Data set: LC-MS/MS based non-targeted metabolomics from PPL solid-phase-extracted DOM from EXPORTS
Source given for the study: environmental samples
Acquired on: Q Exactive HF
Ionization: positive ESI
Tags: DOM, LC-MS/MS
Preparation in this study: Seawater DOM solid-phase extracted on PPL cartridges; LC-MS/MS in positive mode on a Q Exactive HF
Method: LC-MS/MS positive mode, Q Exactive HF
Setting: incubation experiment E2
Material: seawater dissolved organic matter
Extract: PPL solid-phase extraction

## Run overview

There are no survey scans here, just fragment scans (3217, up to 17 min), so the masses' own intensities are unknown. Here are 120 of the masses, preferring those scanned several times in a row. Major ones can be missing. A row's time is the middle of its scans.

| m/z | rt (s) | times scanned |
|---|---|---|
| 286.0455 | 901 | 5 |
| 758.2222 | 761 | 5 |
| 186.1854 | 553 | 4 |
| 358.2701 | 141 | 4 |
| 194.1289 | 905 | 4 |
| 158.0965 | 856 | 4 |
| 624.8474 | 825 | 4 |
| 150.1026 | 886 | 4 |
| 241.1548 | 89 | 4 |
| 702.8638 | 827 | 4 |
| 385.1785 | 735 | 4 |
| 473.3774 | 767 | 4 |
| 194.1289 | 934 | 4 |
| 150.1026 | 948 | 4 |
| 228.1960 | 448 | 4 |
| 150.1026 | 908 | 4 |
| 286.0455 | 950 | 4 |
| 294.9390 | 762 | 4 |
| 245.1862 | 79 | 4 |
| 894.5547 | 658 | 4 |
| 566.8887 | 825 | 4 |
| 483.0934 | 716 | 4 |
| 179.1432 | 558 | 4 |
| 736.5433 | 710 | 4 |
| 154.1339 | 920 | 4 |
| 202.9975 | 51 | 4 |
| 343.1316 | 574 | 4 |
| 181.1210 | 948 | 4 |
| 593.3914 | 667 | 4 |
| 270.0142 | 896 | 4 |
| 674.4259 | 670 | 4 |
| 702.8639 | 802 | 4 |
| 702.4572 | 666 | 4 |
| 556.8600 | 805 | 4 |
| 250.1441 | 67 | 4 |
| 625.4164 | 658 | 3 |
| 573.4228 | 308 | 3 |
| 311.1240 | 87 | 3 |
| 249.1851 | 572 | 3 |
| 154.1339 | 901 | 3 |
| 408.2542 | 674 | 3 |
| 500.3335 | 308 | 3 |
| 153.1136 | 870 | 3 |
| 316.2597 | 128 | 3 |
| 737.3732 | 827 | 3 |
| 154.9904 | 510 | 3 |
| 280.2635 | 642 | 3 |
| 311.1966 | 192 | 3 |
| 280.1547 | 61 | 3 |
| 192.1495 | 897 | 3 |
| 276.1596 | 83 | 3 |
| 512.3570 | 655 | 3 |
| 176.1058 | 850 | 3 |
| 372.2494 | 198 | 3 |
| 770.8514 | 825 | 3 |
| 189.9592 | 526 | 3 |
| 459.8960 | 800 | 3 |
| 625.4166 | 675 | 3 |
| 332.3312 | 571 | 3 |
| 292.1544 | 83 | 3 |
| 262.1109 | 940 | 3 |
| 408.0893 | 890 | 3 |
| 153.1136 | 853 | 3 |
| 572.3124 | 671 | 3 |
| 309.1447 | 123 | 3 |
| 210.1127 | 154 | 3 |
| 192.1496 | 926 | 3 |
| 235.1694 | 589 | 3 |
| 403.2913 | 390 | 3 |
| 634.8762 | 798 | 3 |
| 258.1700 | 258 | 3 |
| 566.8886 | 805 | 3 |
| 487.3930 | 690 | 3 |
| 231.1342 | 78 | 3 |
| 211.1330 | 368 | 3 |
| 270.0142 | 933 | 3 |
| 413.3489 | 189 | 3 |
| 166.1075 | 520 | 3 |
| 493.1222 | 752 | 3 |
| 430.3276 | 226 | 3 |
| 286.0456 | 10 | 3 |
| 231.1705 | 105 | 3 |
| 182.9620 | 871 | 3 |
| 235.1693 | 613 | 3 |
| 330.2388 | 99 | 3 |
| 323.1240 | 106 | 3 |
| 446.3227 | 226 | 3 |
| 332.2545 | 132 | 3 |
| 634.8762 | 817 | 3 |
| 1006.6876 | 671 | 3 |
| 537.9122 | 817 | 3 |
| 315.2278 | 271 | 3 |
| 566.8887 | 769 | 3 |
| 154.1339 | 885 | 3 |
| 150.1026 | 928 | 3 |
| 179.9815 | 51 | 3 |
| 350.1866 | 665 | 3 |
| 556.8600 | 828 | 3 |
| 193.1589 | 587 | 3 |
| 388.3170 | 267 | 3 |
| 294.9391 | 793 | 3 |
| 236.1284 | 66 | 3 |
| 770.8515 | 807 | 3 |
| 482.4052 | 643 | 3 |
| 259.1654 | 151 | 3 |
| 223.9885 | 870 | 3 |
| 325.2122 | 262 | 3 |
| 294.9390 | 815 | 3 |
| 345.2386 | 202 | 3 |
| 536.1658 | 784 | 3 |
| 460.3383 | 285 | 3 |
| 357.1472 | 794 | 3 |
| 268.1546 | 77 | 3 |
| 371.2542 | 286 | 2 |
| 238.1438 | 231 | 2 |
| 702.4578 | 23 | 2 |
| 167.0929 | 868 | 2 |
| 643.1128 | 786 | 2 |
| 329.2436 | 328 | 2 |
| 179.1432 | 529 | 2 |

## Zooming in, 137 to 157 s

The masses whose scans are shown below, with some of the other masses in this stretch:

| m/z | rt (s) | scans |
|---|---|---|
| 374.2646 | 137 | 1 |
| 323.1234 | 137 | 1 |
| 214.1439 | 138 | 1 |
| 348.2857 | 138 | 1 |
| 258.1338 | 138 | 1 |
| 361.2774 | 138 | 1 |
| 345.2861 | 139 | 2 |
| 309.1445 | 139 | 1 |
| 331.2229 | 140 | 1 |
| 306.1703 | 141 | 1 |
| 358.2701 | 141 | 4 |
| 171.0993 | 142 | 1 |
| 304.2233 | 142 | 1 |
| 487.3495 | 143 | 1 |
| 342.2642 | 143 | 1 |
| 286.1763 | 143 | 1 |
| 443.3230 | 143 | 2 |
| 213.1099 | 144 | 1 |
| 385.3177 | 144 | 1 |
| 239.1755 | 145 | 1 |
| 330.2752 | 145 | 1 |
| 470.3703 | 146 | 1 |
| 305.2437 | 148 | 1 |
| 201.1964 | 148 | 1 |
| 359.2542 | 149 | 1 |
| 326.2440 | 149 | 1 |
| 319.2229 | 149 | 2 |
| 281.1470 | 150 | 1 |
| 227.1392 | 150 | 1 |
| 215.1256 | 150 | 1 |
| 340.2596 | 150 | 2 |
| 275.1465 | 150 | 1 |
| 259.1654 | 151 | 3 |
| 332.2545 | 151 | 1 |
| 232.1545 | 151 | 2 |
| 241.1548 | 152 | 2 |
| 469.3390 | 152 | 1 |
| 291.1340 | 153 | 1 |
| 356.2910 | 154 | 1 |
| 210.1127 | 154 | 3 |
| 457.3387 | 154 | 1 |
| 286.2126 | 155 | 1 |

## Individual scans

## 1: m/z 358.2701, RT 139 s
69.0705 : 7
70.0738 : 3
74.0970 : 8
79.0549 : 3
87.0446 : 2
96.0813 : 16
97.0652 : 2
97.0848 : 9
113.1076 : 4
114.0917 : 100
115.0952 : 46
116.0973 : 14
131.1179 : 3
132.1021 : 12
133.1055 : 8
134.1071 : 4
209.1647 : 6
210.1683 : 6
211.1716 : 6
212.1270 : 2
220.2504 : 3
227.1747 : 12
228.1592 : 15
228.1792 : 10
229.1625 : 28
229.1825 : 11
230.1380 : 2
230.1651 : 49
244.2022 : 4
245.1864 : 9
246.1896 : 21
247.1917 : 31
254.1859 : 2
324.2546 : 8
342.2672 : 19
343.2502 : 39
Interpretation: Tentatively 6-[6-(6-aminohexanoylamino)hexanoylamino]hexanoic acid, NCCCCCC(=O)NCCCCCC(=O)NCCCCCC(=O)O or a related isomer (C18H35N3O4, [M+H]+).

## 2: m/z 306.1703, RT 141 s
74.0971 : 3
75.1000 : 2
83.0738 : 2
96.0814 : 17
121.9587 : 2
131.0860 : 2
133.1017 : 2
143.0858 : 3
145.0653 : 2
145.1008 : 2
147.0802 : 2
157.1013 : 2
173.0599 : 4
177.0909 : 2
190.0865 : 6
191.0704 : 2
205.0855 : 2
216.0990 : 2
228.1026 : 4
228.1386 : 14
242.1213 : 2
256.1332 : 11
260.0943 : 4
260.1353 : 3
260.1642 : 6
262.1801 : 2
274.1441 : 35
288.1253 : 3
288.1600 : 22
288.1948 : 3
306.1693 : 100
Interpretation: Ion C17H24NO4+, likely [M+H]+ of C17H23NO4; structure open. Confidence 0.86.
Assigned peaks:
  74.0971 C4H12N+
  96.0814 C6H10N+
  131.0860 C10H11+
  133.1017 C10H13+
  143.0858 C11H11+
  145.0653 C10H9O+
  145.1008 C11H13+
  147.0802 C10H11O+
  157.1013 C12H13+
  173.0599 C11H9O2+
  177.0909 C11H13O2+
  190.0865 C11H12NO2+
  191.0704 C11H11O3+
  228.1026 C14H14NO2+
  228.1386 C15H18NO+
  256.1332 C16H18NO2+
  262.1801 C16H24NO2+
  274.1441 C16H20NO3+
  288.1600 C17H22NO3+
  306.1693 C17H24NO4+ precursor

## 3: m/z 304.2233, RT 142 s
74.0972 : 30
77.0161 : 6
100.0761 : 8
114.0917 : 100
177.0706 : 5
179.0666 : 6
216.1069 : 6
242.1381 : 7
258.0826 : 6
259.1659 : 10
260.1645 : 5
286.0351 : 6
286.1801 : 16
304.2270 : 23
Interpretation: Composition C14H30N3O4+; not identified further. This ion alone may not settle the call. Confidence 0.91.
Assigned peaks:
  74.0972 C4H12N+
  100.0761 C5H10NO+
  114.0917 C6H12NO+
  259.1659 C12H23N2O4+
  304.2270 C14H30N3O4+ precursor

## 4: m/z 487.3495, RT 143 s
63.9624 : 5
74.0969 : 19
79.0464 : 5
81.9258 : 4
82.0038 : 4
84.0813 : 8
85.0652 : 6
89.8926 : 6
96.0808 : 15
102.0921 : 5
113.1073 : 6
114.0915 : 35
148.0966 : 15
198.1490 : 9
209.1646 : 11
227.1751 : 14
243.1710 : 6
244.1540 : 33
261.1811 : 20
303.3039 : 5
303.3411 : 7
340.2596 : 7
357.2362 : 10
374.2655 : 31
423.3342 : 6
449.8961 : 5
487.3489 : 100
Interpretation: Ion C24H47N4O6+, likely [M+H]+ of C24H46N4O6; structure open. Confidence 0.96.
Possible structures for C24H46N4O6 [M+H]+ (probability):
  NCCCCCC(=O)NCCCCCC(=O)NCCCCCC(=O)NCCCCC(O)C(=O)O (in silico), p=0.15
  none of these, p=0.85
Assigned peaks:
  74.0969 C4H12N+
  84.0813 C5H10N+
  85.0652 C5H9O+
  96.0808 C6H10N+
  102.0921 C5H12NO+
  113.1073 C6H13N2+
  114.0915 C6H12NO+
  148.0966 C6H14NO3+
  198.1490 C11H20NO2+
  209.1646 C12H21N2O+
  227.1751 C12H23N2O2+
  243.1710 C12H23N2O3+
  261.1811 C12H25N2O4+
  340.2596 C18H34N3O3+
  374.2655 C18H36N3O5+
  423.3342 C23H43N4O3+
  487.3489 C24H47N4O6+ precursor

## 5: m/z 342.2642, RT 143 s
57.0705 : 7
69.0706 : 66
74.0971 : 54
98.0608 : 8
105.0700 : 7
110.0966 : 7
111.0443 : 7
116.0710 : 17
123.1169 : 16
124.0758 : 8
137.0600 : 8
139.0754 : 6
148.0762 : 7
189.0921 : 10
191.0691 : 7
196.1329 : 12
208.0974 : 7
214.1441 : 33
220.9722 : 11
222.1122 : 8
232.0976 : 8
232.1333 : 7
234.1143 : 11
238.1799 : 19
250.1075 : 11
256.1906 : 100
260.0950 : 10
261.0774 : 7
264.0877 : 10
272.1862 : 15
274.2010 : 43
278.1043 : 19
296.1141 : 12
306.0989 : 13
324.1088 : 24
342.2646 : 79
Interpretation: Tentative composition C19H36NO4+. Confidence 0.80.
Assigned peaks:
  57.0705 C4H9+
  69.0706 C5H9+
  74.0971 C4H12N+
  98.0608 C5H8NO+
  105.0700 C8H9+
  110.0966 C7H12N+
  111.0443 C6H7O2+
  116.0710 C5H10NO2+
  123.1169 C9H15+
  124.0758 C7H10NO+
  137.0600 C8H9O2+
  139.0754 C8H11O2+
  148.0762 C9H10NO+
  196.1329 C11H18NO2+
  214.1441 C11H20NO3+
  238.1799 C14H24NO2+
  256.1906 C14H26NO3+
  272.1862 C14H26NO4+
  342.2646 C19H36NO4+ precursor

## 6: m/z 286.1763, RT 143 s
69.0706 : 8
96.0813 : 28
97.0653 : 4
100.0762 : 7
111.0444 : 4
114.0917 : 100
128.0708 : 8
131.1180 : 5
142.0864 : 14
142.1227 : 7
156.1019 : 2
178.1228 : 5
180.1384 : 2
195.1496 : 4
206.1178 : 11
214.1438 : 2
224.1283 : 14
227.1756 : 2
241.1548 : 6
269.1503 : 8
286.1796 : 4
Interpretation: Composition C13H24N3O4+; not identified further. Confidence 0.98.
Assigned peaks:
  69.0706 C5H9+
  96.0813 C6H10N+
  97.0653 C6H9O+
  100.0762 C5H10NO+
  111.0444 C6H7O2+
  114.0917 C6H12NO+
  128.0708 C6H10NO2+
  131.1180 C6H15N2O+
  142.0864 C7H12NO2+
  142.1227 C8H16NO+
  178.1228 C11H16NO+
  206.1178 C12H16NO2+
  224.1283 C12H18NO3+
  241.1548 C12H21N2O3+
  269.1503 C13H21N2O4+
  286.1796 C13H24N3O4+ precursor

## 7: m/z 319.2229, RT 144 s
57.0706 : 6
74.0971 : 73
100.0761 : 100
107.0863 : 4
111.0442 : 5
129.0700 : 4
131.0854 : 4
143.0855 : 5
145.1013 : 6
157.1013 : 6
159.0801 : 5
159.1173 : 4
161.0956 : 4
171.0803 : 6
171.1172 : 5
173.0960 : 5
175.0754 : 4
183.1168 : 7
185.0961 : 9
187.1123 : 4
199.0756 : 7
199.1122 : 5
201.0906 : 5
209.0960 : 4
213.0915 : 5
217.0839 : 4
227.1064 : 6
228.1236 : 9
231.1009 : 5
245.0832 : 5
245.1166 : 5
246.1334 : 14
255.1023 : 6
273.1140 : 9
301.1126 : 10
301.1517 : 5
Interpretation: Ion C15H31N2O5+, likely [M+NH4]+ of C15H27NO5; structure open. This scan alone may not settle the call. Confidence 0.75.
Assigned peaks:
  57.0706 C4H9+
  74.0971 C4H12N+
  100.0761 C5H10NO+
  107.0863 C8H11+
  111.0442 C6H7O2+
  129.0700 C10H9+
  131.0854 C10H11+
  143.0855 C11H11+
  145.1013 C11H13+
  157.1013 C12H13+
  159.0801 C11H11O+
  159.1173 C12H15+
  161.0956 C11H13O+
  171.0803 C12H11O+
  171.1172 C13H15+
  173.0960 C12H13O+
  175.0754 C11H11O2+
  187.1123 C13H15O+
  246.1334 C11H20NO5+

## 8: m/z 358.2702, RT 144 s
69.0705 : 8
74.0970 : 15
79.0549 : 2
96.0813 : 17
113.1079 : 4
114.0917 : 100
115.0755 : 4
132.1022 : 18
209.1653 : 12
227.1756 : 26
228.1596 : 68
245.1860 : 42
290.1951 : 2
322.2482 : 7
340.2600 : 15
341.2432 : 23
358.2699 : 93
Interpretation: Likely 6-[6-(6-aminohexanoylamino)hexanoylamino]hexanoic acid, NCCCCCC(=O)NCCCCCC(=O)NCCCCCC(=O)O (C18H35N3O4, [M+H]+). Confidence 0.71.
Possible structures for C18H35N3O4 [M+H]+ (probability):
  6-[6-(6-aminohexanoylamino)hexanoylamino]hexanoic acid, NCCCCCC(=O)NCCCCCC(=O)NCCCCCC(=O)O, p=0.71
  none of these, p=0.29
Assigned peaks:
  69.0705 C5H9+
  74.0970 C4H12N+
  96.0813 C6H10N+
  113.1079 C6H13N2+
  114.0917 C6H12NO+
  132.1022 C6H14NO2+
  209.1653 C12H21N2O+
  227.1756 C12H23N2O2+
  228.1596 C12H22NO3+
  245.1860 C12H25N2O3+
  340.2600 C18H34N3O3+
  358.2699 C18H36N3O4+ precursor

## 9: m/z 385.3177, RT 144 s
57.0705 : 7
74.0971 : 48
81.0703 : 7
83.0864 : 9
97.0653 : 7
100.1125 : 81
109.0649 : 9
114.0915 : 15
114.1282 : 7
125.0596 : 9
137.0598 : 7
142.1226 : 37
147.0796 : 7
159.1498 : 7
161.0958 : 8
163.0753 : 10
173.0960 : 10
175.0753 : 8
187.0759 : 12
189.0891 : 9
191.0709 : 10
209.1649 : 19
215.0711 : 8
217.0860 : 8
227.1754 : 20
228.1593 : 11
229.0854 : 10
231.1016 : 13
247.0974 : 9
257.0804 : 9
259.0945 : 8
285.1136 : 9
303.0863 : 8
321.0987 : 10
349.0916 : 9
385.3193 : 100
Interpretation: Ion C20H41N4O3+, likely [M+H]+ of C20H40N4O3; structure open. This scan alone may not settle the call. Confidence 0.88.
Assigned peaks:
  57.0705 C4H9+
  74.0971 C4H12N+
  81.0703 C6H9+
  83.0864 C6H11+
  97.0653 C6H9O+
  100.1125 C6H14N+
  109.0649 C7H9O+
  114.0915 C6H12NO+
  114.1282 C7H16N+
  125.0596 C7H9O2+
  137.0598 C8H9O2+
  142.1226 C8H16NO+
  159.1498 C8H19N2O+
  161.0958 C11H13O+
  163.0753 C10H11O2+
  173.0960 C12H13O+
  175.0753 C11H11O2+
  187.0759 C12H11O2+
  191.0709 C11H11O3+
  209.1649 C12H21N2O+
  227.1754 C12H23N2O2+
  228.1593 C12H22NO3+
  385.3193 C20H41N4O3+ precursor

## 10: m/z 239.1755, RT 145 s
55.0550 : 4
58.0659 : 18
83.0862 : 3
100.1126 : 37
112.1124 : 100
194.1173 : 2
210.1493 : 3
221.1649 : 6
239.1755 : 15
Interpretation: Composition C13H23N2O2+; not identified further. Confidence 0.99.
Assigned peaks:
  58.0659 C3H8N+
  100.1126 C6H14N+
  112.1124 C7H14N+
  221.1649 C13H21N2O+
  239.1755 C13H23N2O2+ precursor

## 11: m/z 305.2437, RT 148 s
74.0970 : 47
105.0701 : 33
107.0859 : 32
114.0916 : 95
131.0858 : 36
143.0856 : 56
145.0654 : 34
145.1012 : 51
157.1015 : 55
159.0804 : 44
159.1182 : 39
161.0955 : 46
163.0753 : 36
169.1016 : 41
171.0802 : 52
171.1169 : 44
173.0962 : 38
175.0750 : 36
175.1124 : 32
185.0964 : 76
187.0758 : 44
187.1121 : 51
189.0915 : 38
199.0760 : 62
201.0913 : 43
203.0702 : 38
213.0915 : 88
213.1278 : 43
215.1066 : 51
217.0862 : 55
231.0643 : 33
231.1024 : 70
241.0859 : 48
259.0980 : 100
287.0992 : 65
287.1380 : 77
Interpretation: Tentative composition C15H33N2O4+. This scan alone may not settle the call.

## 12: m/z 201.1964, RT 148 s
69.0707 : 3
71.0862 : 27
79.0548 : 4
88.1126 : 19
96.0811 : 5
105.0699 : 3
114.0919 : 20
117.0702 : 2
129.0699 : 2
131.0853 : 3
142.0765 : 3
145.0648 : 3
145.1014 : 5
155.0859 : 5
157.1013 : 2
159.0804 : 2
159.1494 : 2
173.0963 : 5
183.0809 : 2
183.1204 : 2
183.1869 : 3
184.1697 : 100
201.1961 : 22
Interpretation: Ion C11H25N2O+, likely [M+H]+ of C11H24N2O; structure open. Confidence 0.98.
Possible structures for C11H24N2O [M+H]+ (probability):
  6-amino-N-(2-methylbutyl)hexanamide, CCC(C)CNC(=O)CCCCCN, p=0.23
  6-amino-N-(3-methylbutyl)hexanamide, CC(C)CCNC(=O)CCCCCN, p=0.08
  none of these, p=0.69
Assigned peaks:
  71.0862 C5H11+
  79.0548 C6H7+
  88.1126 C5H14N+
  96.0811 C6H10N+
  114.0919 C6H12NO+
  184.1697 C11H22NO+
  201.1961 C11H25N2O+ precursor

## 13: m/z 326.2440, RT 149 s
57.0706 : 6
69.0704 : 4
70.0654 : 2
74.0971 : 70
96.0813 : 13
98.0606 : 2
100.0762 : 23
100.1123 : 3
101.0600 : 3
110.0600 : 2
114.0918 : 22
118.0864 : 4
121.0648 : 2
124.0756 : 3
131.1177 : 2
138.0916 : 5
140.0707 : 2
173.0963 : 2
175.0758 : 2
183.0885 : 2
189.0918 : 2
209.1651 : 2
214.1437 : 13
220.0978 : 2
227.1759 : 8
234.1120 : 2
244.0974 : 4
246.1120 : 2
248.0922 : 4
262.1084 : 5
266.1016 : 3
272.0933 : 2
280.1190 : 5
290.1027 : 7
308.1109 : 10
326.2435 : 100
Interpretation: Composition C17H32N3O3+; not identified further. Confidence 0.91.
Assigned peaks:
  57.0706 C4H9+
  69.0704 C5H9+
  74.0971 C4H12N+
  96.0813 C6H10N+
  100.0762 C5H10NO+
  101.0600 C5H9O2+
  114.0918 C6H12NO+
  118.0864 C5H12NO2+
  124.0756 C7H10NO+
  138.0916 C8H12NO+
  214.1437 C11H20NO3+
  227.1759 C12H23N2O2+
  326.2435 C17H32N3O3+ precursor

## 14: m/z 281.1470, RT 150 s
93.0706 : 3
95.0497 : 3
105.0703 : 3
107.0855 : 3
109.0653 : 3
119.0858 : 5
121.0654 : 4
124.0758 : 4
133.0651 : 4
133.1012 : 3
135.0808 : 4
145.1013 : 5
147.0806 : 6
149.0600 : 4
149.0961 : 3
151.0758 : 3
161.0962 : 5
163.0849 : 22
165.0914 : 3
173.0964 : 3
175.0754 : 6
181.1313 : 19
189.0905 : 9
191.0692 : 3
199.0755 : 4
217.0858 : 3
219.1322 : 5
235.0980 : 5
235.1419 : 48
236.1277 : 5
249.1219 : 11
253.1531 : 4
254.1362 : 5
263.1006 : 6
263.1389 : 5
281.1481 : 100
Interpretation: Ion C12H22N2NaO4+, likely [M+Na]+ of C12H22N2O4; structure open. This ion alone may not settle the call. Confidence 0.91.
Assigned peaks:
  93.0706 C7H9+
  95.0497 C6H7O+
  105.0703 C8H9+
  107.0855 C8H11+
  109.0653 C7H9O+
  119.0858 C9H11+
  121.0654 C8H9O+
  124.0758 C7H10NO+
  133.0651 C9H9O+
  133.1012 C10H13+
  135.0808 C9H11O+
  145.1013 C11H13+
  147.0806 C10H11O+
  149.0600 C9H9O2+
  149.0961 C10H13O+
  151.0758 C9H11O2+
  161.0962 C11H13O+
  163.0849 C7H12N2NaO+
  175.0754 C11H11O2+
  181.1313 C8H18N2NaO+
  191.0692 C9H12NaO3+
  235.1419 C11H20N2NaO2+
  249.1219 C11H18N2NaO3+
  253.1531 C11H22N2NaO3+
  254.1362 C11H21NNaO4+
  281.1481 C12H22N2NaO4+ precursor

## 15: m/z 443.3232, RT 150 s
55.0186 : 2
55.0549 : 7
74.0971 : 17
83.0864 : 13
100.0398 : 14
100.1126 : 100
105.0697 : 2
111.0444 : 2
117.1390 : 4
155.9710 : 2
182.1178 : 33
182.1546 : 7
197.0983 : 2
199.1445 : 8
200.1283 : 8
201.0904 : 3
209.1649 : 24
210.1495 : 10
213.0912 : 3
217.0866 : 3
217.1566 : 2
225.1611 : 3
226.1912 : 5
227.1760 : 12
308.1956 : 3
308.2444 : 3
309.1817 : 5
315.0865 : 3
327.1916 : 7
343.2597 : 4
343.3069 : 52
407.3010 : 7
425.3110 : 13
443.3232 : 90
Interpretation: Ion C22H43N4O5+, likely [M+H]+ of C22H42N4O5; structure open. Confidence 0.96.
Possible structures for C22H42N4O5 [M+H]+ (probability):
  NCCCCCCNC(=O)CCCCC(=O)NCCCCCCNC(=O)CCC(=O)O (in silico), p=0.15
  none of these, p=0.85
Assigned peaks:
  55.0549 C4H7+
  74.0971 C4H12N+
  83.0864 C6H11+
  100.0398 C4H6NO2+
  100.1126 C6H14N+
  182.1178 C10H16NO2+
  182.1546 C11H20NO+
  199.1445 C10H19N2O2+
  200.1283 C10H18NO3+
  209.1649 C12H21N2O+
  210.1495 C12H20NO2+
  226.1912 C12H24N3O+
  227.1760 C12H23N2O2+
  327.1916 C16H27N2O5+
  343.3069 C18H39N4O2+
  443.3232 C22H43N4O5+ precursor

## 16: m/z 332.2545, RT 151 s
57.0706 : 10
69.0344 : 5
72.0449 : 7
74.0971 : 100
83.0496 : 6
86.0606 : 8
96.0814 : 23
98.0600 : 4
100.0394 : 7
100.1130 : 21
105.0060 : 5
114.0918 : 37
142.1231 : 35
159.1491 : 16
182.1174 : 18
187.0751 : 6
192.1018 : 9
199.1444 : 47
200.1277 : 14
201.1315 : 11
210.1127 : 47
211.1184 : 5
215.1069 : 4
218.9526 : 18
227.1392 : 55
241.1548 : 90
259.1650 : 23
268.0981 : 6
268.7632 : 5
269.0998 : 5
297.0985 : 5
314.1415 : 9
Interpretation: Candidate ion formulas, none certain: C16H34N3O4+ 0.15. Small ions: 142.1231 C8H16NO+, 114.0918 C6H12NO+, 100.0394 C4H6NO2+, 96.0814 C6H10N+, 86.0606 C4H8NO+, 83.0496 C5H7O+, 74.0971 C4H12N+, 72.0449 C3H6NO+.

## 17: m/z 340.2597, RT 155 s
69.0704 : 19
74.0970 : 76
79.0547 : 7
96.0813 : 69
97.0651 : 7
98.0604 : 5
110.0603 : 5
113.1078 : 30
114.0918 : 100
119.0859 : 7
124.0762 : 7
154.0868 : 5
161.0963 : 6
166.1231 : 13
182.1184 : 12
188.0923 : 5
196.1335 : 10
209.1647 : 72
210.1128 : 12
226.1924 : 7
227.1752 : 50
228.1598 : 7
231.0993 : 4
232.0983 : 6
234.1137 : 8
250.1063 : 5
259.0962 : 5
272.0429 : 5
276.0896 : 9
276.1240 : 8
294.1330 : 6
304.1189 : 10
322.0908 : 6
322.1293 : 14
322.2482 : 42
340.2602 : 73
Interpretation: Likely O=C1CCCCCNC(=O)CCCCCNC(=O)CCCCCN1 (C18H33N3O3, [M+H]+). Confidence 0.71.
Possible structures for C18H33N3O3 [M+H]+ (probability):
  O=C1CCCCCNC(=O)CCCCCNC(=O)CCCCCN1, p=0.71
  none of these, p=0.29
Assigned peaks:
  69.0704 C5H9+
  74.0970 C4H12N+
  79.0547 C6H7+
  96.0813 C6H10N+
  97.0651 C6H9O+
  98.0604 C5H8NO+
  110.0603 C6H8NO+
  113.1078 C6H13N2+
  114.0918 C6H12NO+
  119.0859 C9H11+
  124.0762 C7H10NO+
  154.0868 C8H12NO2+
  161.0963 C11H13O+
  166.1231 C10H16NO+
  182.1184 C10H16NO2+
  196.1335 C11H18NO2+
  209.1647 C12H21N2O+
  210.1128 C11H16NO3+
  226.1924 C12H24N3O+
  227.1752 C12H23N2O2+
  228.1598 C12H22NO3+
  340.2602 C18H34N3O3+ precursor

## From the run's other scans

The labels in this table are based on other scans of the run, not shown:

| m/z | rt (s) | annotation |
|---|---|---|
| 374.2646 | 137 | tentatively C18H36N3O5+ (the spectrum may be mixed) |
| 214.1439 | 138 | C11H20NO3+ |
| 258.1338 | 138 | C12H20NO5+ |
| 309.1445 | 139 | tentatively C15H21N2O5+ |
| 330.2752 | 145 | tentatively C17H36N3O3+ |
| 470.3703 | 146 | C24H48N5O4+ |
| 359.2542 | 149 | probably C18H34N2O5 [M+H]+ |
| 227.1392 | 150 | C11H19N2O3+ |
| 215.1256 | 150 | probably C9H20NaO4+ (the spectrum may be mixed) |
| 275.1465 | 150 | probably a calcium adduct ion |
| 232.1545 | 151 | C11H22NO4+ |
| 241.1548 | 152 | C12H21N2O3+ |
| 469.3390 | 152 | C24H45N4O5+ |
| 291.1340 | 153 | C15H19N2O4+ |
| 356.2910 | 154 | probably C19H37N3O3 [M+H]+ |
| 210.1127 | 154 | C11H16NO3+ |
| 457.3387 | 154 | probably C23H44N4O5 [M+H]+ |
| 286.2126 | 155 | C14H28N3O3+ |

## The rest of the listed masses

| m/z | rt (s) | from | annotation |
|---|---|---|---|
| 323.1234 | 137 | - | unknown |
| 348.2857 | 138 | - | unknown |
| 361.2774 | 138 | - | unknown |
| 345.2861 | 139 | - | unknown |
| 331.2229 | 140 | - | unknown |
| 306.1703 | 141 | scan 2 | probably C17H23NO4 [M+H]+ |
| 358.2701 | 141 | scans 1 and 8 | likely 6-[6-(6-aminohexanoylamino)hexanoylamino]hexanoic acid, C18H35N3O4 [M+H]+, usually a lab contaminant |
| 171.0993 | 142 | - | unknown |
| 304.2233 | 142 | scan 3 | probably C14H30N3O4+ |
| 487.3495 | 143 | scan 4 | probably C24H46N4O6 [M+H]+ |
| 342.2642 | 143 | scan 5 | tentatively C19H36NO4+ |
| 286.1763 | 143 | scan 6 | C13H24N3O4+ |
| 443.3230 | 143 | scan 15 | probably C22H42N4O5 [M+H]+ |
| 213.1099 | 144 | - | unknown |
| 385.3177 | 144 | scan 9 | probably C20H40N4O3 [M+H]+ |
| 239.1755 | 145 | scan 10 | C13H23N2O2+ |
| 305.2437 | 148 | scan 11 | tentatively C15H33N2O4+ |
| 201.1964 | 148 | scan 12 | probably C11H24N2O [M+H]+ |
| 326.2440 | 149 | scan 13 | C17H32N3O3+ |
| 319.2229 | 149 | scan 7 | probably C15H27NO5 [M+NH4]+ |
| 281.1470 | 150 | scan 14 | probably C12H22N2O4 [M+Na]+ |
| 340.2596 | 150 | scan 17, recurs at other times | likely O=C1CCCCCNC(=O)CCCCCNC(=O)CCCCCN1, C18H33N3O3 [M+H]+, usually a lab contaminant (perhaps background, or a peak's tail) |
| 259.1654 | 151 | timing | probably [M+H]+ of the molecule that gives 281.1470 (C12H22N2O4) |
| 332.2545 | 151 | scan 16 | unknown |

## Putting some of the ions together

- At 150 s, 2 masses probably come from one molecule, C12H22N2O4: 281.1470 [M+Na]+ and 259.1654 [M+H]+.